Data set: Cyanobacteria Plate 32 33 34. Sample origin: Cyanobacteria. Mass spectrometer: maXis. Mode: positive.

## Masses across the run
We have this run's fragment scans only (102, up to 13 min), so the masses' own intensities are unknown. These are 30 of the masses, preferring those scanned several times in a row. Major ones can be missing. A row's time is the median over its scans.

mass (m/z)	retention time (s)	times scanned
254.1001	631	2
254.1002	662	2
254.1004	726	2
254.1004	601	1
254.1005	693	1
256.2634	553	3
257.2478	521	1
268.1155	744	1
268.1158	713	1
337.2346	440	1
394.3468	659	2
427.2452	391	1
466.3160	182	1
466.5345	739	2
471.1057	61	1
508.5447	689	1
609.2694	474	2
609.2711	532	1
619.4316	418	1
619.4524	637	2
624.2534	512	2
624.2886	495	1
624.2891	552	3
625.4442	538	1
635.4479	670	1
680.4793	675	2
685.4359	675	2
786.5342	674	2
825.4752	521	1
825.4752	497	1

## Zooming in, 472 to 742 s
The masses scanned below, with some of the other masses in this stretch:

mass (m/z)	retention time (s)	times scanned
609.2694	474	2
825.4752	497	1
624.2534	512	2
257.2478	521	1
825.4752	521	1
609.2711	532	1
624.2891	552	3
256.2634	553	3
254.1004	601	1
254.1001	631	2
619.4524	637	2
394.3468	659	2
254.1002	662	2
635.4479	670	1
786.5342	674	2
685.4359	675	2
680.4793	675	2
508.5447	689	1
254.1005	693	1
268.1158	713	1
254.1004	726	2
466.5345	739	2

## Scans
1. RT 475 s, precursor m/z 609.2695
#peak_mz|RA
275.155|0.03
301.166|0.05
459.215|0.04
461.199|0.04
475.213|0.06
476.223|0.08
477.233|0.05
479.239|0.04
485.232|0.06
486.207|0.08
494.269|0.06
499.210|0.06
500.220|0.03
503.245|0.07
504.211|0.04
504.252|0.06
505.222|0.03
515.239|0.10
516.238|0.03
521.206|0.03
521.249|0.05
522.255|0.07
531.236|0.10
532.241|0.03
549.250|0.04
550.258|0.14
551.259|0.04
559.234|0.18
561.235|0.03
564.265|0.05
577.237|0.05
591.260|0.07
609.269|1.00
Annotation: Ion formula probably C35H37N4O6+. Likely class: Tetrapyrroles and derivatives.
Peak assignments: m/z 275.155 C19H19N2+; m/z 476.223 C32H30NO3+; m/z 486.207 C33H28NO3+; m/z 494.269 C33H36NO3+; m/z 504.211 C28H30N3O6+; m/z 505.222 C31H29N4O3+; m/z 515.239 C30H33N3O5+•; m/z 516.238 C31H34NO6+ loss of C4H3N3; m/z 521.206 C32H29N2O5+ loss of C3H8N2O; m/z 549.250 C33H33N4O4+ loss of C2H4O2; m/z 559.234 C34H31N4O4+; m/z 591.260 C35H35N4O5+ loss of H2O; m/z 609.269 C35H37N4O6+ (precursor)

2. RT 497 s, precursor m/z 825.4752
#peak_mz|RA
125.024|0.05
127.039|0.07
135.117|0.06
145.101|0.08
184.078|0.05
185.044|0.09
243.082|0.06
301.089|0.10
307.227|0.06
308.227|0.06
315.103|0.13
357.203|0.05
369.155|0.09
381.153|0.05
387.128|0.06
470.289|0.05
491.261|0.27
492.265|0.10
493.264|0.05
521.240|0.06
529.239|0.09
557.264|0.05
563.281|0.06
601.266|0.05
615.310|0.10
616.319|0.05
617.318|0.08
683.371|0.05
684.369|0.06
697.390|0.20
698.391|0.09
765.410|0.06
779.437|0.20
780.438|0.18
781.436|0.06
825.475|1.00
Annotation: Small ions: 145.101 C11H13+, 135.117 C10H15+.

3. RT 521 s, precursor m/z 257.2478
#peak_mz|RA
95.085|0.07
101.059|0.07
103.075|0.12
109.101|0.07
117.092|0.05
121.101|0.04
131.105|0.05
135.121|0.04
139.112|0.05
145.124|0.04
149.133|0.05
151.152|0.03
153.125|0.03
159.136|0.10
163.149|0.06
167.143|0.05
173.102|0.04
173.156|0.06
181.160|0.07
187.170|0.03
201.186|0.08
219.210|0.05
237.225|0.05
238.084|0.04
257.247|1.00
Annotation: The ion is C16H33O2+. This scan alone may not settle the call.

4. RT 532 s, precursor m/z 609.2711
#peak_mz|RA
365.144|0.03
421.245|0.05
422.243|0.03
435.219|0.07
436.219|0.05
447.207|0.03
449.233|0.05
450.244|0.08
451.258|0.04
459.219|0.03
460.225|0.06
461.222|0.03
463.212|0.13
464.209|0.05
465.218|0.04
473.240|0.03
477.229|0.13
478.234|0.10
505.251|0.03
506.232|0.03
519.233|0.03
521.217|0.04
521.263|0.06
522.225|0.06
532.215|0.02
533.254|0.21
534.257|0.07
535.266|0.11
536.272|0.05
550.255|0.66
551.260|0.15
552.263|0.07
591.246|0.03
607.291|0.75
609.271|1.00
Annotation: Ion formula probably C35H37N4O6+. This scan alone may not settle the call.
Peak assignments: m/z 365.144 C16H21N4O6+; m/z 422.243 C25H32N3O3+; m/z 447.207 C30H27N2O2+; m/z 450.244 C31H32NO2+; m/z 463.212 C29H27N4O2+; m/z 477.229 C30H29N4O2+; m/z 478.234 C27H32N3O5+; m/z 521.217 C31H29N4O4+ loss of C4H8O2; m/z 522.225 C33H32NO5+ loss of C2H5N3O; m/z 533.254 C33H33N4O3+ loss of C2H4O3; m/z 550.255 C33H34N4O4+•; m/z 609.271 C35H37N4O6+ (precursor)

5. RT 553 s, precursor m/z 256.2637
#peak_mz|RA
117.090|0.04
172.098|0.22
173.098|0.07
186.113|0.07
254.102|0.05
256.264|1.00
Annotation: Ion formula probably C16H34NO+.

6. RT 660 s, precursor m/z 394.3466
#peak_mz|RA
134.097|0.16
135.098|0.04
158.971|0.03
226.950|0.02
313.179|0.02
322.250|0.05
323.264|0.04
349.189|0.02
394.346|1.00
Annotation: The ion is C28H44N+. This scan alone may not settle the call.

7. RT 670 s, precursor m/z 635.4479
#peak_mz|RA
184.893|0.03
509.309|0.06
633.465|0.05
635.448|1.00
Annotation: Ion formula probably C35H64NaO8+. This scan alone may not settle the call.

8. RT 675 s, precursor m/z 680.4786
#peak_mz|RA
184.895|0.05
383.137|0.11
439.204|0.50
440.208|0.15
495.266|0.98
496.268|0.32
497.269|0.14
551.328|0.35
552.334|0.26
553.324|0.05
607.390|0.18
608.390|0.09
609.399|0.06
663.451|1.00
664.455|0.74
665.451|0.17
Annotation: Likely Tris(2,4-di-tert-butylphenyl)phosphate, CC(C)(C)c1ccc(OP(=O)(Oc2ccc(C(C)(C)C)cc2C(C)(C)C)Oc2ccc(C(C)(C)C)cc2C(C)(C)C)c(C(C)(C)C)c1 (C42H63O4P, [M+NH4]+). Likely class: Organic phosphoric acids and derivatives.
Peak assignments: m/z 439.204 C26H32O4P+; m/z 495.266 C30H40O4P+; m/z 551.328 C34H48O4P+; m/z 552.334 C34H49O4P+•; m/z 607.390 C38H56O4P+ loss of C4H11N; m/z 608.390 C37H55NO4P+ loss of C5H12; m/z 663.451 C42H64O4P+ loss of NH3
Ranked candidates for C42H63O4P [M+NH4]+: Tris(2,4-di-tert-butylphenyl)phosphate, CC(C)(C)c1ccc(OP(=O)(Oc2ccc(C(C)(C)C)cc2C(C)(C)C)Oc2ccc(C(C)(C)C)cc2C(C)(C)C)c(C(C)(C)C)c1: 78%; something else: 22%

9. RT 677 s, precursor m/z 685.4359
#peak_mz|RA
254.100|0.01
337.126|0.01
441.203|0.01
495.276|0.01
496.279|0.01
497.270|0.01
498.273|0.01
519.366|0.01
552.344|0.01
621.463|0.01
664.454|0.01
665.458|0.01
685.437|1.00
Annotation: Appears at about the same time as scan 8, and the two masses fit one molecule, C42H63O4P, as [M+NH4]+ there and [M+Na]+ here. So this ion is probably C42H63NaO4P+.

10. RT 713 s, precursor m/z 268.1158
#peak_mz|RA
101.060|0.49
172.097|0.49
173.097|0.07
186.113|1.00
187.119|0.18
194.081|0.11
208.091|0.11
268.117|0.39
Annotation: Likely formula C11H19NO5 ([M+Na]+, ion C11H19NNaO5+). Likely class: Carboxylic acids and derivatives. This scan alone may not settle the call.
Peak assignments: m/z 101.060 C5H9O2+; m/z 172.097 C8H14NO3+ loss of C3H5NaO2; m/z 186.113 C9H16NO3+ loss of C2H3NaO2; m/z 194.081 C10H12NO3+; m/z 268.117 C11H19NNaO5+ (precursor)
Ranked candidates for C11H19NO5 [M+Na]+: CCC(=O)OCCN(CCOC(C)=O)C(C)=O (in silico): 10%; 2-[formyl(2-propanoyloxyethyl)amino]ethyl propanoate, CCC(=O)OCCN(C=O)CCOC(=O)CC: 8%; something else: 82%

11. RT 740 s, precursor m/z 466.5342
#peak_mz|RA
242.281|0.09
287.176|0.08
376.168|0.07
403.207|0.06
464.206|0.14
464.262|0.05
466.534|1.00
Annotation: Ion formula probably C32H68N+. This scan alone may not settle the call.

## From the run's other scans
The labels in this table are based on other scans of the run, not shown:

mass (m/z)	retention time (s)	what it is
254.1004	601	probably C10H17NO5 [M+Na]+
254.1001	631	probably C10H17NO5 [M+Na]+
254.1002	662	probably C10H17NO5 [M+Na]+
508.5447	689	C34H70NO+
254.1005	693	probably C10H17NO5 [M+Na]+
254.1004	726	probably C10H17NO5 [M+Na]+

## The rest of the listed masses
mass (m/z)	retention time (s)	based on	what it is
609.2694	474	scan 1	tentatively C35H37N4O6+
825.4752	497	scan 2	unknown
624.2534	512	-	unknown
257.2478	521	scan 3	probably C16H33O2+
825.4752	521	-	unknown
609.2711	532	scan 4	tentatively C35H37N4O6+
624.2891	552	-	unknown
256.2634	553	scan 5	tentatively C16H34NO+
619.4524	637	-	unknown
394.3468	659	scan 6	probably C28H44N+
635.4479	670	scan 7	tentatively C35H64NaO8+
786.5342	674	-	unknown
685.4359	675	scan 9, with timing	probably [M+Na]+ of the molecule that gives 680.4793 (likely Tris(2,4-di-tert-butylphenyl)phosphate), usually a lab contaminant
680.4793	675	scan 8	likely Tris(2,4-di-tert-butylphenyl)phosphate, C42H63O4P [M+NH4]+, usually a lab contaminant
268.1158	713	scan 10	probably C11H19NO5 [M+Na]+
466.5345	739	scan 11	tentatively C32H68N+

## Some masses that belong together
- At 675 s, 2 masses probably come from one molecule, likely Tris(2,4-di-tert-butylphenyl)phosphate (C42H63O4P), usually a lab contaminant: 680.4793 [M+NH4]+ and 685.4359 [M+Na]+.